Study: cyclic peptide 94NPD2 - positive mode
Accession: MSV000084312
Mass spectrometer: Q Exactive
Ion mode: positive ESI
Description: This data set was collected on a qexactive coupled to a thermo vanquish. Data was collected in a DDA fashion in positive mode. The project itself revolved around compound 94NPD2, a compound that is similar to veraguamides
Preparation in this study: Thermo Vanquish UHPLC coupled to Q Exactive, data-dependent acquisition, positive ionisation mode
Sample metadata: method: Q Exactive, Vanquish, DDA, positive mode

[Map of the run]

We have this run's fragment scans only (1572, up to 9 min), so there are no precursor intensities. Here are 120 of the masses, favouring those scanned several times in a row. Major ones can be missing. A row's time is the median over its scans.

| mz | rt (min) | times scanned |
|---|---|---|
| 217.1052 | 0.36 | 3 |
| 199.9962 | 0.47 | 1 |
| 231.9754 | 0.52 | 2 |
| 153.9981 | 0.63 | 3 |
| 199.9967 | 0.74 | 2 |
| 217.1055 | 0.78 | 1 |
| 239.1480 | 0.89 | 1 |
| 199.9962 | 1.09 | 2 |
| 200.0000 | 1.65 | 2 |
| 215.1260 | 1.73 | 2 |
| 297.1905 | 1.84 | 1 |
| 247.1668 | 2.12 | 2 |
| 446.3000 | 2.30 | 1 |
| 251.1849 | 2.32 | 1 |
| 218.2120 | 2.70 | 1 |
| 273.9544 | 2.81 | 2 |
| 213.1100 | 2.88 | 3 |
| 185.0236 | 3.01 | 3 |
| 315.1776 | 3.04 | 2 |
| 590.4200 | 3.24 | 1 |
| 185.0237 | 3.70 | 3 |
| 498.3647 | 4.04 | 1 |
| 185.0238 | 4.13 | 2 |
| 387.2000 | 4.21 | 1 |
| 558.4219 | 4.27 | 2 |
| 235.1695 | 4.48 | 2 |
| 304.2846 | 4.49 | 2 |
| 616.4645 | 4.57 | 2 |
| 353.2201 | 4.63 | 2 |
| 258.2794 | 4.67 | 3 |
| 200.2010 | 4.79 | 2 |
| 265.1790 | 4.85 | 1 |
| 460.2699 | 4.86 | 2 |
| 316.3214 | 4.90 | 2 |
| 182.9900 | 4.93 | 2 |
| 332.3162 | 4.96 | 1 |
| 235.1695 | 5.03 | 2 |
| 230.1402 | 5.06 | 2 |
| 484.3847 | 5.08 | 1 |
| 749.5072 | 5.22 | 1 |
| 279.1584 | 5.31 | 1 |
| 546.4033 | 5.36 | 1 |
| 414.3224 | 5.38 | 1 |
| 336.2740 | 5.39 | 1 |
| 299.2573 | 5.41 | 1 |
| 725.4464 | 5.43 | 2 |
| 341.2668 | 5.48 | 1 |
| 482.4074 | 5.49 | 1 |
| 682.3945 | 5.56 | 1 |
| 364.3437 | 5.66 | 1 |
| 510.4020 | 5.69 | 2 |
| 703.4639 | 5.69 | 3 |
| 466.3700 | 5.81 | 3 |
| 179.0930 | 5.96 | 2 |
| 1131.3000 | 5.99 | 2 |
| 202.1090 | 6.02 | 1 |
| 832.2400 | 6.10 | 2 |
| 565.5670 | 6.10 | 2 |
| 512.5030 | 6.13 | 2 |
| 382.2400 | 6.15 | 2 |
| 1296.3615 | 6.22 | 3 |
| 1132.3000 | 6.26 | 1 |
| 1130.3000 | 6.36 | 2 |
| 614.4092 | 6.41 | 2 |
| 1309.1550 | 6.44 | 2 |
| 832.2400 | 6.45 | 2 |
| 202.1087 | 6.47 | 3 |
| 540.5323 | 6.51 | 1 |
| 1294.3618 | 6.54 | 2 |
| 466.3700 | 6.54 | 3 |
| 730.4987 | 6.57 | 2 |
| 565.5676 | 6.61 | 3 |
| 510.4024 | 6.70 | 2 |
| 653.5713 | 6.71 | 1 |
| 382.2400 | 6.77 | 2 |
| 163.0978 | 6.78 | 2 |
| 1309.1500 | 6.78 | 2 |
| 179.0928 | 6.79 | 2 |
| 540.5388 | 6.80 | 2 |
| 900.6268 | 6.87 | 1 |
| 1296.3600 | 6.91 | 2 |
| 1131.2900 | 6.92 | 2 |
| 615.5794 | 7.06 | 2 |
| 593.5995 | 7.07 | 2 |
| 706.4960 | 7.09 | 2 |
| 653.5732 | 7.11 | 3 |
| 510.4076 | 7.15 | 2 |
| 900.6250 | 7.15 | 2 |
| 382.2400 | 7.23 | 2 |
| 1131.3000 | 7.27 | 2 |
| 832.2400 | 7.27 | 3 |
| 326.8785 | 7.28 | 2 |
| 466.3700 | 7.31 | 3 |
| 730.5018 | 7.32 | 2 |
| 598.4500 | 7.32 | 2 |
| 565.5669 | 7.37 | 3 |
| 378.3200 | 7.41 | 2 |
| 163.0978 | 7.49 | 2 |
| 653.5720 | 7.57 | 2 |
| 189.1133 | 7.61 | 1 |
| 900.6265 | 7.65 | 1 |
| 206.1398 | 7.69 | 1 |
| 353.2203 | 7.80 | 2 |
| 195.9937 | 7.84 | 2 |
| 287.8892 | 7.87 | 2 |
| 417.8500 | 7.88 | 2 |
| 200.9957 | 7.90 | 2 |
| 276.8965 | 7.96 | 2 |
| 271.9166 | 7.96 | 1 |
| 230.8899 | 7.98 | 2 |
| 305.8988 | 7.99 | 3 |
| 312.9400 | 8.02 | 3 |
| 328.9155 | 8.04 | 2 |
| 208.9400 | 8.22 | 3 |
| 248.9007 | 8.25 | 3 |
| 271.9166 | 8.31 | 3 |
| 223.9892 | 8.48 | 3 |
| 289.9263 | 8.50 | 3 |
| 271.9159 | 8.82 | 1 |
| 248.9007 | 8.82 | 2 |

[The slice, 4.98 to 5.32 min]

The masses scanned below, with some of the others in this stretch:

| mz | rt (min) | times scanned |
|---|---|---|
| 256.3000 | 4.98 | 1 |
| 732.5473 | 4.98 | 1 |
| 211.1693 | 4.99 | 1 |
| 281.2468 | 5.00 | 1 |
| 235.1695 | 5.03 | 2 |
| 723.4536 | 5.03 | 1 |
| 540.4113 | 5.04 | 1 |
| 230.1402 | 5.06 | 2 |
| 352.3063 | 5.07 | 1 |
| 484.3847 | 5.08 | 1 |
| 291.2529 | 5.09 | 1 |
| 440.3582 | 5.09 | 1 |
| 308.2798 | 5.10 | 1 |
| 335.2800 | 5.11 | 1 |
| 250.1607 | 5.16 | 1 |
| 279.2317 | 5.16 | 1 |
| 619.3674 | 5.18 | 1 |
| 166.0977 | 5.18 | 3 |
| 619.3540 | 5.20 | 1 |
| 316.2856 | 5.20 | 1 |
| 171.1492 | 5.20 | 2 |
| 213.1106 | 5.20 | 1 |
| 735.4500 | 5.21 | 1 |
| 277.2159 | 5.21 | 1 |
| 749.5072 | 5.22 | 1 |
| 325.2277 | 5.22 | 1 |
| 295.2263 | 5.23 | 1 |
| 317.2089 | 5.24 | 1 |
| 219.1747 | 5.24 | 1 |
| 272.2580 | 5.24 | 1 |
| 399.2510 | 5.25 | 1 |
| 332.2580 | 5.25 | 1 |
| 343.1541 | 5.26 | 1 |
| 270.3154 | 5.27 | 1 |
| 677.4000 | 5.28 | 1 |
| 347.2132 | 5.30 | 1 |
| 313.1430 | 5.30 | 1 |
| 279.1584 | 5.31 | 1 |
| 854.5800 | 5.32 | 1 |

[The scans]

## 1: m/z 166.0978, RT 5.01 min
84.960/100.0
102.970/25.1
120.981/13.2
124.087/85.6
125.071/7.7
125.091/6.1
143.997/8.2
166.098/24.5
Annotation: Ion formula probably C8H12N3O+. A better scan would help confirm this. Some main peaks are unassigned, so the spectrum may be mixed.

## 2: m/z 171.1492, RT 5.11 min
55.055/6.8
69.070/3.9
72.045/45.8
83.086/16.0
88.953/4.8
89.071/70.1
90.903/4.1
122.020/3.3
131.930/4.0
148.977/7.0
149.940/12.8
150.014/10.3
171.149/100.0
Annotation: [M+H]+ of C9H18N2O; best candidate, uncertain: 3-Cyclohexyl-1,1-dimethylurea, CN(C)C(=O)NC1CCCCC1. Estimated probability 0.53.
Ranked candidates for C9H18N2O [M+H]+:
  3-Cyclohexyl-1,1-dimethylurea, CN(C)C(=O)NC1CCCCC1: 53%
  none of these: 47%
Annotated peaks:
  m/z 55.055 C4H7+
  m/z 69.070 C5H9+
  m/z 72.045 C3H6NO+ (loss of C6H13N)
  m/z 83.086 C6H11+ (loss of C3H8N2O)
  m/z 89.071 C3H9N2O+ (loss of C6H10)
  m/z 171.149 C9H19N2O+ (precursor)

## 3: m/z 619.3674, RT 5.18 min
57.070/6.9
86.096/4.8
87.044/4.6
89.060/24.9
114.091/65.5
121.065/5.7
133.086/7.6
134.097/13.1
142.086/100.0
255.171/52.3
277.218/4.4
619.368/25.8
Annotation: Small ions: 89.060 C4H9O2+, 57.070 C4H9+. No confident formula. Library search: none.

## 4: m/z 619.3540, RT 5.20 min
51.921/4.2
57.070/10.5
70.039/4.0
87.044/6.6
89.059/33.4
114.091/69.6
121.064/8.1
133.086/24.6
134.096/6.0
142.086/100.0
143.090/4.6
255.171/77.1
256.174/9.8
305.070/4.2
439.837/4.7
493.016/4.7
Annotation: Small ions: 89.059 C4H9O2+, 87.044 C4H7O2+, 57.070 C4H9+. No confident formula. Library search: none.

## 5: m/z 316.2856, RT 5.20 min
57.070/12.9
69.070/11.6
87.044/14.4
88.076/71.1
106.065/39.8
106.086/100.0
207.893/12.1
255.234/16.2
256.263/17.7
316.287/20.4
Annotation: Tentatively N,N-bis(2-hydroxyethyl)tetradecanamide, CCCCCCCCCCCCCC(=O)N(CCO)CCO or a related isomer (C18H37NO3, [M+H]+). Estimated probability 0.61.
Annotated peaks:
  m/z 57.070 C4H9+
  m/z 69.070 C5H9+
  m/z 87.044 C4H7O2+
  m/z 88.076 C4H10NO+
  m/z 106.065 C7H8N+
  m/z 106.086 C4H12NO2+
  m/z 255.234 C16H31O2+ (loss of C2H7NO)
  m/z 256.263 C16H34NO+ (loss of C2H4O2)
  m/z 316.287 C18H38NO3+ (precursor)

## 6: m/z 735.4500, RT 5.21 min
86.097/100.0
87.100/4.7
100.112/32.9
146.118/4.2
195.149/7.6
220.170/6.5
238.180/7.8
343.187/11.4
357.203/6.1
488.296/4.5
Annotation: Small ions: 100.112 C6H14N+, 86.097 C5H12N+. No confident formula. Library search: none.

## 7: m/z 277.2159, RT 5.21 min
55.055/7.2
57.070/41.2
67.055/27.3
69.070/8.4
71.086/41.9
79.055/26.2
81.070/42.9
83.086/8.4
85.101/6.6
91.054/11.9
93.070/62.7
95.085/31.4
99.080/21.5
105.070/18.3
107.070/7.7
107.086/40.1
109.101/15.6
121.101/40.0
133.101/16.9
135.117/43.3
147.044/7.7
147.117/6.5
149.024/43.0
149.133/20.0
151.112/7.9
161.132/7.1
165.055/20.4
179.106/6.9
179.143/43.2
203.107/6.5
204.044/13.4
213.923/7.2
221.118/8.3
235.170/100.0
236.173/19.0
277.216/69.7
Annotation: The ion is C18H29O2+. Estimated probability 1.00.
Annotated peaks:
  m/z 55.055 C4H7+
  m/z 57.070 C4H9+
  m/z 67.055 C5H7+
  m/z 69.070 C5H9+
  m/z 71.086 C5H11+
  m/z 79.055 C6H7+
  m/z 81.070 C6H9+
  m/z 83.086 C6H11+
  m/z 85.101 C6H13+
  m/z 91.054 C7H7+
  m/z 93.070 C7H9+
  m/z 95.085 C7H11+
  m/z 99.080 C6H11O+
  m/z 105.070 C8H9+
  m/z 107.086 C8H11+
  m/z 109.101 C8H13+
  m/z 121.101 C9H13+
  m/z 133.101 C10H13+
  m/z 135.117 C10H15+
  m/z 147.117 C11H15+
  m/z 149.133 C11H17+
  m/z 151.112 C10H15O+
  m/z 161.132 C12H17+
  m/z 179.106 C11H15O2+ (loss of C7H14)
  m/z 179.143 C12H19O+ (loss of C6H10O)
  m/z 235.170 C15H23O2+ (loss of C3H6)
  m/z 277.216 C18H29O2+ (precursor)

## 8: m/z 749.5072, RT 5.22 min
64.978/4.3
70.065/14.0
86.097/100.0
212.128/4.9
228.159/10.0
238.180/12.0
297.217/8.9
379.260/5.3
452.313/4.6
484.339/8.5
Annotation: Small ions: 86.097 C5H12N+, 70.065 C4H8N+. Formula candidates: C40H74KN2O8+, score 0.09. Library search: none.

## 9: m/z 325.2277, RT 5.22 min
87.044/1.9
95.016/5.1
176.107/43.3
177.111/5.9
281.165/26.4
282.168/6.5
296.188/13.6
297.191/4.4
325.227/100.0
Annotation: The ion is C21H29N2O+. Estimated probability 1.00. Class: Benzene and substituted derivatives.
Annotated peaks:
  m/z 176.107 C11H14NO+
  m/z 281.165 C18H21N2O+ (loss of C3H8)
  m/z 325.227 C21H29N2O+ (precursor)

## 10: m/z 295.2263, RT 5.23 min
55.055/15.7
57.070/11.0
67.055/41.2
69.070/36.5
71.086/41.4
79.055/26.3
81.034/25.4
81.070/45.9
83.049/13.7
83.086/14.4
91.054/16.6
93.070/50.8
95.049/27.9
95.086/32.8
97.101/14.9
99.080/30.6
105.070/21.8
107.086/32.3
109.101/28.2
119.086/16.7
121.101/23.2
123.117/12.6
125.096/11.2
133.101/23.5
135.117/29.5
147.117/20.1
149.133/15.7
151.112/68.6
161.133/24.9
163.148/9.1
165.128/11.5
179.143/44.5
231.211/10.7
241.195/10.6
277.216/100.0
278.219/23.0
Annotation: A weak lead: FA 18:3;O, C18H30O3, [M+H]+. Estimated probability 0.56.
Annotated peaks:
  m/z 55.055 C4H7+
  m/z 57.070 C4H9+
  m/z 67.055 C5H7+
  m/z 69.070 C5H9+
  m/z 71.086 C5H11+
  m/z 79.055 C6H7+
  m/z 81.034 C5H5O+
  m/z 81.070 C6H9+
  m/z 83.049 C5H7O+
  m/z 83.086 C6H11+
  m/z 91.054 C7H7+
  m/z 93.070 C7H9+
  m/z 95.049 C6H7O+
  m/z 95.086 C7H11+
  m/z 97.101 C7H13+
  m/z 99.080 C6H11O+
  m/z 105.070 C8H9+
  m/z 107.086 C8H11+
  m/z 109.101 C8H13+
  m/z 119.086 C9H11+
  m/z 121.101 C9H13+
  m/z 123.117 C9H15+
  m/z 125.096 C8H13O+
  m/z 133.101 C10H13+
  m/z 135.117 C10H15+
  m/z 147.117 C11H15+
  m/z 149.133 C11H17+
  m/z 151.112 C10H15O+
  m/z 161.133 C12H17+
  m/z 163.148 C12H19+
  m/z 165.128 C11H17O+
  m/z 179.143 C12H19O+
  m/z 231.211 C17H27+ (loss of CH2O2 + H2O)
  m/z 241.195 C18H25+ (loss of 3 H2O)
  m/z 277.216 C18H29O2+ (loss of H2O)

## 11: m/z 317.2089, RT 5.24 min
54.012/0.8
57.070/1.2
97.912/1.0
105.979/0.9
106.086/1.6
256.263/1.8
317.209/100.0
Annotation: Comes out with scan 10, and together they fit one molecule, C18H30O3, as [M+H]+ there and [M+Na]+ here. That would make the ion C18H30NaO3+.

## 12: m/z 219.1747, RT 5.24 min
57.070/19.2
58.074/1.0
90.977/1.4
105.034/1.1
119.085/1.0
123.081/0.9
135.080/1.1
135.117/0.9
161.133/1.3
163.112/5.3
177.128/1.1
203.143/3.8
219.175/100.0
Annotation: C15H23O+; most likely C15H22O as [M+H]+. No structure assigned. Estimated probability 0.95.
Ranked candidates:
  3,5-Di-tert-butylbenzaldehyde, CC(C)(C)c1cc(C=O)cc(C(C)(C)C)c1 as [M+H]+: 37%
  3,5-Di-tert-butyl-4-hydroxybenzyl alcohol, CC(C)(C)c1cc(CO)cc(C(C)(C)C)c1O as [M+H-H2O]+: 5%
  none of these: 58%
Annotated peaks:
  m/z 57.070 C4H9+
  m/z 105.034 C7H5O+
  m/z 119.085 C9H11+
  m/z 123.081 C8H11O+ (loss of C7H12)
  m/z 135.080 C9H11O+ (loss of C6H12)
  m/z 135.117 C10H15+ (loss of C5H8O)
  m/z 161.133 C12H17+ (loss of C3H6O)
  m/z 163.112 C11H15O+ (loss of C4H8)
  m/z 177.128 C12H17O+ (loss of C3H6)
  m/z 203.143 C14H19O+ (loss of CH4)
  m/z 219.175 C15H23O+ (precursor)

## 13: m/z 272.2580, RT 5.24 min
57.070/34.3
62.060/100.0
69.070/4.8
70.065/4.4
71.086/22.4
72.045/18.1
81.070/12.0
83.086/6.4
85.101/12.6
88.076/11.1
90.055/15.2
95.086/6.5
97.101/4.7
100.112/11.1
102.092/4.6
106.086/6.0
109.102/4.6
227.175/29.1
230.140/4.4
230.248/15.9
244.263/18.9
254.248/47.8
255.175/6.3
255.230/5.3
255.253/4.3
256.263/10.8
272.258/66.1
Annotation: NAE 14:0, C16H33NO2, [M+H]+; N-acylethanolamine by its class-specific fragments. Branching and the place of the chain on the backbone are not determined.
Annotated peaks:
  m/z 57.070 C4H9+
  m/z 62.060 C2H8NO+
  m/z 69.070 C5H9+
  m/z 70.065 C4H8N+
  m/z 71.086 C5H11+
  m/z 72.045 C3H6NO+
  m/z 81.070 C6H9+
  m/z 83.086 C6H11+
  m/z 85.101 C6H13+
  m/z 88.076 C4H10NO+
  m/z 90.055 C3H8NO2+
  m/z 95.086 C7H11+
  m/z 97.101 C7H13+
  m/z 100.112 C6H14N+
  m/z 102.092 C5H12NO+
  m/z 106.086 C4H12NO2+
  m/z 109.102 C8H13+
  m/z 230.248 C14H32NO+ (loss of C2H2O)
  m/z 244.263 C15H34NO+ (loss of CO)
  m/z 254.248 C16H32NO+ (loss of H2O)
  m/z 255.230 C16H31O2+ (loss of NH3)
  m/z 272.258 C16H34NO2+ (precursor)

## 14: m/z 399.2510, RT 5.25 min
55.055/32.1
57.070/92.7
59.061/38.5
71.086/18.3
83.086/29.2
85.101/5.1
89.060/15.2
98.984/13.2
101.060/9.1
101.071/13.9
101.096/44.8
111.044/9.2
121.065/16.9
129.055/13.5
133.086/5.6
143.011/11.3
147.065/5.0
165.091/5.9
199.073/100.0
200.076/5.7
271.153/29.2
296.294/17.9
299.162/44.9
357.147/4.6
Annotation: Tri(butoxyethyl)phosphate, CCCCOCCOP(=O)(OCCOCCCC)OCCOCCCC; C18H39O7P, [M+H]+. No standard was run. Estimated probability 0.92. Class: Organic phosphoric acids and derivatives.
Ranked candidates for C18H39O7P [M+H]+:
  Tri(butoxyethyl)phosphate, CCCCOCCOP(=O)(OCCOCCCC)OCCOCCCC: 92%
  none of these: 8%
Annotated peaks:
  m/z 55.055 C4H7+
  m/z 57.070 C4H9+
  m/z 71.086 C5H11+
  m/z 83.086 C6H11+
  m/z 85.101 C6H13+
  m/z 89.060 C4H9O2+
  m/z 98.984 H4O4P+
  m/z 101.060 C5H9O2+
  m/z 101.096 C6H13O+
  m/z 111.044 C6H7O2+
  m/z 121.065 C8H9O+
  m/z 129.055 C6H9O3+
  m/z 133.086 C6H13O3+
  m/z 143.011 C2H8O5P+
  m/z 147.065 C6H11O4+
  m/z 165.091 C10H13O2+
  m/z 199.073 C6H16O5P+
  m/z 299.162 C12H28O6P+

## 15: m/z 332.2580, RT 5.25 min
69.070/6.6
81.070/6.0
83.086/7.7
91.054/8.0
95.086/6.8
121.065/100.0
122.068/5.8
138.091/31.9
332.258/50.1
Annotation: The ion is C21H34NO2+. Estimated probability 0.98. Class: Phenols.
Annotated peaks:
  m/z 69.070 C5H9+
  m/z 81.070 C6H9+
  m/z 83.086 C6H11+
  m/z 91.054 C7H7+
  m/z 95.086 C7H11+
  m/z 121.065 C8H9O+
  m/z 138.091 C8H12NO+
  m/z 332.258 C21H34NO2+ (precursor)

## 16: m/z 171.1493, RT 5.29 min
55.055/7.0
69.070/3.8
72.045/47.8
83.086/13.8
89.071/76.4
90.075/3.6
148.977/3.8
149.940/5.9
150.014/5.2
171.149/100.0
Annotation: C9H19N2O+; most likely C9H18N2O as [M+H]+. No structure assigned. Estimated probability 0.88.
Ranked candidates for C9H18N2O [M+H]+:
  3-Cyclohexyl-1,1-dimethylurea, CN(C)C(=O)NC1CCCCC1: 27%
  none of these: 73%
Annotated peaks:
  m/z 55.055 C4H7+
  m/z 69.070 C5H9+
  m/z 72.045 C3H6NO+ (loss of C6H13N)
  m/z 83.086 C6H11+ (loss of C3H8N2O)
  m/z 89.071 C3H9N2O+ (loss of C6H10)
  m/z 171.149 C9H19N2O+ (precursor)

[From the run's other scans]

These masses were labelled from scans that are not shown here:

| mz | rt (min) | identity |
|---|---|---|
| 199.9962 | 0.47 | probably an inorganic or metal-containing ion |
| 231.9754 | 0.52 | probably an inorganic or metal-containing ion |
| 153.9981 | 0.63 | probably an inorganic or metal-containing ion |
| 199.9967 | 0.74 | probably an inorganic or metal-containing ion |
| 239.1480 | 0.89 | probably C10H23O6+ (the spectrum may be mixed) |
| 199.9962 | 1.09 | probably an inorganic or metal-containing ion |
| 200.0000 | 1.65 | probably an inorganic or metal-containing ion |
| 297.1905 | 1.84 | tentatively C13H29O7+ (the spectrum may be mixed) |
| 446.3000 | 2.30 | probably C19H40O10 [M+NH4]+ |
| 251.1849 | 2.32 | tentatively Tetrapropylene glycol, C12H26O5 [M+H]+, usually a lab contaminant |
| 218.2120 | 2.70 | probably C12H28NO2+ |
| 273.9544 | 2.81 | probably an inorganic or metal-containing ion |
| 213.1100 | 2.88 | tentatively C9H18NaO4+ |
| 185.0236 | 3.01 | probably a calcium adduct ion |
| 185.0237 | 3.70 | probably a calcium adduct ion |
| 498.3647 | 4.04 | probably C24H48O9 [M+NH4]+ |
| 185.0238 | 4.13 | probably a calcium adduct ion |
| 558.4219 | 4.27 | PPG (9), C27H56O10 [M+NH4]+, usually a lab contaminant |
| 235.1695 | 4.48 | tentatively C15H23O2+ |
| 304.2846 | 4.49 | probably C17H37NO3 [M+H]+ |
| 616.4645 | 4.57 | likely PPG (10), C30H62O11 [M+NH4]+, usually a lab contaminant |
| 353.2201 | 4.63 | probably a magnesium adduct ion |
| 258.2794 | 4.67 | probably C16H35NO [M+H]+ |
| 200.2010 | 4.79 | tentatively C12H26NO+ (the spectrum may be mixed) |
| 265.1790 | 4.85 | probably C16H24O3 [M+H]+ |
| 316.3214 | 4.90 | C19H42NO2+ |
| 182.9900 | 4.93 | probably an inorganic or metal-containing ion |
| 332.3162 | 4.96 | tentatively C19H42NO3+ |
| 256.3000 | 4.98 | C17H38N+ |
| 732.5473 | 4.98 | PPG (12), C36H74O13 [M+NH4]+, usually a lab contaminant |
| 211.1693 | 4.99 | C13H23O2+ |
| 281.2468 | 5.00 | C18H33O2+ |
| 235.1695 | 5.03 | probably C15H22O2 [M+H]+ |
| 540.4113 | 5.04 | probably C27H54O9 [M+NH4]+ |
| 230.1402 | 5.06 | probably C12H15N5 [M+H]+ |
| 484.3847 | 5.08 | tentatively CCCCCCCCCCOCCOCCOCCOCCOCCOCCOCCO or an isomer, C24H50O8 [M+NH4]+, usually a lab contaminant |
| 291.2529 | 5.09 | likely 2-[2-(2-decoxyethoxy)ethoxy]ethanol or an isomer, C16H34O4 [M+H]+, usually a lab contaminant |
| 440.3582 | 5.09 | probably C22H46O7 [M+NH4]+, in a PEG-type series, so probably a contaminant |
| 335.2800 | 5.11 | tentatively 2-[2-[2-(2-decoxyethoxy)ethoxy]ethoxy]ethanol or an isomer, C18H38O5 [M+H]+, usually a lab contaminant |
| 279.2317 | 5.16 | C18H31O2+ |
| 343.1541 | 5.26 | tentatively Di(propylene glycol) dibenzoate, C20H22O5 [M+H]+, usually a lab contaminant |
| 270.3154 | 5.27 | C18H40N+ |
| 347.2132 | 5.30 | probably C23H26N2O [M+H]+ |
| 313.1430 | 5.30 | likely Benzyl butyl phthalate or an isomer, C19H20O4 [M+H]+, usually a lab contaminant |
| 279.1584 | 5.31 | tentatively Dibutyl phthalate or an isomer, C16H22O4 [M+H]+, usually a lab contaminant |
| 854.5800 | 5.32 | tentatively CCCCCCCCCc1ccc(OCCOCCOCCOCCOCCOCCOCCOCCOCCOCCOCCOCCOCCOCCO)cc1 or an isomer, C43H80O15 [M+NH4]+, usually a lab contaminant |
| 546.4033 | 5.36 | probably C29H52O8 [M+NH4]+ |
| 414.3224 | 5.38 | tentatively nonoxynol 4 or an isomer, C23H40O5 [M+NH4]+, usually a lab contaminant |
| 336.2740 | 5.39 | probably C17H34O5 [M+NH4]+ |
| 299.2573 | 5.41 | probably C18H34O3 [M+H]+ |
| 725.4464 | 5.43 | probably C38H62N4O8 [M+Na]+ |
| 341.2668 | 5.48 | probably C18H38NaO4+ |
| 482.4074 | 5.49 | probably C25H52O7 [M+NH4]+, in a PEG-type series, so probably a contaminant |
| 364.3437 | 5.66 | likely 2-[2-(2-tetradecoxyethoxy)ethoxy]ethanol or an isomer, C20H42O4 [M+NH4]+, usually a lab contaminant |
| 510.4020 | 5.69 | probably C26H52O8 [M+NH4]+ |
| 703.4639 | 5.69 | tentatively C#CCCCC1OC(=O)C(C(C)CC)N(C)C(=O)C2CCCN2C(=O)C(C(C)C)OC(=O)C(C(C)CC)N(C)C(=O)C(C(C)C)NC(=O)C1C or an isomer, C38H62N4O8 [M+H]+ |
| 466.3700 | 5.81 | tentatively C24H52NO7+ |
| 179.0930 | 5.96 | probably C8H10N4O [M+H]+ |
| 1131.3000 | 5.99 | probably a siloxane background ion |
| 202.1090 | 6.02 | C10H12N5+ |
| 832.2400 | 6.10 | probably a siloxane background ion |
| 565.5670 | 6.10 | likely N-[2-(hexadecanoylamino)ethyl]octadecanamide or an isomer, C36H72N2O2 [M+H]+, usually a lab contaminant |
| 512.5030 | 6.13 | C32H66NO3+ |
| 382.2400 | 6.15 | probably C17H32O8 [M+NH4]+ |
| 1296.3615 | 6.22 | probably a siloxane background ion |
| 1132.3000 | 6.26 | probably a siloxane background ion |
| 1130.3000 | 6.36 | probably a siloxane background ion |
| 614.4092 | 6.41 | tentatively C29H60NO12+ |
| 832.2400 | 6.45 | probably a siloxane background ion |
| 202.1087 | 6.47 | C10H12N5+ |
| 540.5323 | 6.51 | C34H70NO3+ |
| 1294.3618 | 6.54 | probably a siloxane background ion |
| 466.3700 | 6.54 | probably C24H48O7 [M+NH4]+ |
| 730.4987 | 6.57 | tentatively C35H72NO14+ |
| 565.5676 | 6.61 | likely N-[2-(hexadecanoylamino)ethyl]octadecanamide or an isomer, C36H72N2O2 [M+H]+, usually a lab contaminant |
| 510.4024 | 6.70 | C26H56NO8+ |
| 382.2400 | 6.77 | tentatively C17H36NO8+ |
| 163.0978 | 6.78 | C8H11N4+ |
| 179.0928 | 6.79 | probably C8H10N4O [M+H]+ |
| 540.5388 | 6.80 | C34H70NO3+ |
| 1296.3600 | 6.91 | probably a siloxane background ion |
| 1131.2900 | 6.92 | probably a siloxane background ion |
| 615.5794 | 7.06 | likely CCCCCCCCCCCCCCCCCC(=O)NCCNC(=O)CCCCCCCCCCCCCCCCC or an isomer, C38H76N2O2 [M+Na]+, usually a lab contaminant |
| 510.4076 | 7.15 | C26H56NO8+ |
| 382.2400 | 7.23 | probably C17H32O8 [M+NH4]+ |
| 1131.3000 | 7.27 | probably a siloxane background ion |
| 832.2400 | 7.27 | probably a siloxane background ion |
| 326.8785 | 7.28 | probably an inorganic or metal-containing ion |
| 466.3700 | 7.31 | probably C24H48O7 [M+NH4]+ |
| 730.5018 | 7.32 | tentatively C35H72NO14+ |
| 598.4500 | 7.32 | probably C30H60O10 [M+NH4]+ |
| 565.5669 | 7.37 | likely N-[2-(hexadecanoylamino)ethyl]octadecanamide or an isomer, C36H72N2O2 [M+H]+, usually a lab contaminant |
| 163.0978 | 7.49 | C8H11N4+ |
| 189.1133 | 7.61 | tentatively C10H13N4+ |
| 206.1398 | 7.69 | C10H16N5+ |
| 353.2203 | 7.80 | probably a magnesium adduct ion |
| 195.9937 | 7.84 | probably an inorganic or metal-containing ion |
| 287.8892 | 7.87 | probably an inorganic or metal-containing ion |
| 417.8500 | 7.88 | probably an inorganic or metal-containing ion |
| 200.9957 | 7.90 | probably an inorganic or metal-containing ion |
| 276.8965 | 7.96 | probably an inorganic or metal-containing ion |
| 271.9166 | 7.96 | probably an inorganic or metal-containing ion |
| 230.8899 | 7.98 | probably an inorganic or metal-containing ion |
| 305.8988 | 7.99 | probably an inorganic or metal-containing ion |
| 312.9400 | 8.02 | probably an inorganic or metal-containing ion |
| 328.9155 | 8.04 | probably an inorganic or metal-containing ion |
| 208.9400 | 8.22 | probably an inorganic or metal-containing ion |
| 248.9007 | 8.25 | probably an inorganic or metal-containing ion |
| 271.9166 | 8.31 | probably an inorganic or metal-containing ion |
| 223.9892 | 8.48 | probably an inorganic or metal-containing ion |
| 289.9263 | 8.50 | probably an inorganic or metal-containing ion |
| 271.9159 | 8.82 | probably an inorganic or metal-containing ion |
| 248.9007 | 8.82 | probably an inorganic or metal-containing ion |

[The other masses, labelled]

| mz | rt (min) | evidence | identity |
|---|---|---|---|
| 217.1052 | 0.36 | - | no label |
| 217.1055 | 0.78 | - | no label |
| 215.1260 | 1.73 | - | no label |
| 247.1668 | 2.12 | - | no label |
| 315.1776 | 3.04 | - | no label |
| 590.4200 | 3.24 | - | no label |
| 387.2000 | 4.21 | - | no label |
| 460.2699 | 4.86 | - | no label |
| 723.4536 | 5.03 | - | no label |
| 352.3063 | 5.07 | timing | probably [M+NH4]+ of the molecule that gives 335.2800 (C18H38O5), usually a lab contaminant |
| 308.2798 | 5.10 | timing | probably [M+NH4]+ of the molecule that gives 291.2529 (likely 2-[2-(2-decoxyethoxy)ethoxy]ethanol or an isomer), usually a lab contaminant |
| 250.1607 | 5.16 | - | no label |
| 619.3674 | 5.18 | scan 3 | no label |
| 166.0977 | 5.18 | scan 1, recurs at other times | tentatively C8H12N3O+ (the spectrum may be mixed) (perhaps background, or a peak's tail) |
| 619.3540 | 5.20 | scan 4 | no label |
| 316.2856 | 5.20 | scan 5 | tentatively N,N-bis(2-hydroxyethyl)tetradecanamide or an isomer, C18H37NO3 [M+H]+, usually a lab contaminant |
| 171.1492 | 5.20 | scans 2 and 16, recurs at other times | tentatively 3-Cyclohexyl-1,1-dimethylurea, C9H18N2O [M+H]+ (perhaps background, or a peak's tail) |
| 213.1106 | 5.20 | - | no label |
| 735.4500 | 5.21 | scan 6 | no label |
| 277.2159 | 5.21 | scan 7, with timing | probably [M+H-H2O]+ of the molecule that gives 295.2263 (tentatively FA 18:3;O) |
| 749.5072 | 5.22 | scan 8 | no label |
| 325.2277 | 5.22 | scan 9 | C21H29N2O+ |
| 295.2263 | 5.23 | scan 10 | tentatively FA 18:3;O, C18H30O3 [M+H]+ |
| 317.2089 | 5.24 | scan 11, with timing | probably [M+Na]+ of the molecule that gives 295.2263 (tentatively FA 18:3;O) |
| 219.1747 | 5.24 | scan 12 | probably C15H22O [M+H]+ |
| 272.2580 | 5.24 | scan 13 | NAE 14:0, C16H33NO2 [M+H]+ |
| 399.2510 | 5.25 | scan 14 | Tri(butoxyethyl)phosphate, C18H39O7P [M+H]+, usually a lab contaminant |
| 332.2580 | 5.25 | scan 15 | C21H34NO2+ |
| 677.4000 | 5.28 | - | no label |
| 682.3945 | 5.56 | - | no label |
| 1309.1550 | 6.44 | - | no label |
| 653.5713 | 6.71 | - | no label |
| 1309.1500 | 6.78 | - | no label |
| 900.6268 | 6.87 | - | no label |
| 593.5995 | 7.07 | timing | probably [M+H]+ of the molecule that gives 615.5794 (C38H76N2O2), usually a lab contaminant |
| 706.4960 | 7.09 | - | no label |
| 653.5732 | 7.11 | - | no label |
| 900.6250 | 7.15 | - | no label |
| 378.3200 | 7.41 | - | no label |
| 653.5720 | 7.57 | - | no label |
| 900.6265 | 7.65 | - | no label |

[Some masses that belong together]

- At 5.09 min, 2 masses probably come from one molecule, likely 2-[2-(2-decoxyethoxy)ethoxy]ethanol or an isomer (C16H34O4), usually a lab contaminant: 291.2529 [M+H]+ and 308.2798 [M+NH4]+.
- At 5.11 min, 2 masses probably come from one molecule, tentatively 2-[2-[2-(2-decoxyethoxy)ethoxy]ethoxy]ethanol or an isomer (C18H38O5), usually a lab contaminant: 335.2800 [M+H]+ and 352.3063 [M+NH4]+.
- At 5.23 min, 3 masses probably come from one molecule, tentatively FA 18:3;O (C18H30O3): 295.2263 [M+H]+, 317.2089 [M+Na]+ and 277.2159 [M+H-H2O]+.
- At 7.06 min, 2 masses probably come from one molecule, likely CCCCCCCCCCCCCCCCCC(=O)NCCNC(=O)CCCCCCCCCCCCCCCCC or an isomer (C38H76N2O2), usually a lab contaminant: 615.5794 [M+Na]+ and 593.5995 [M+H]+.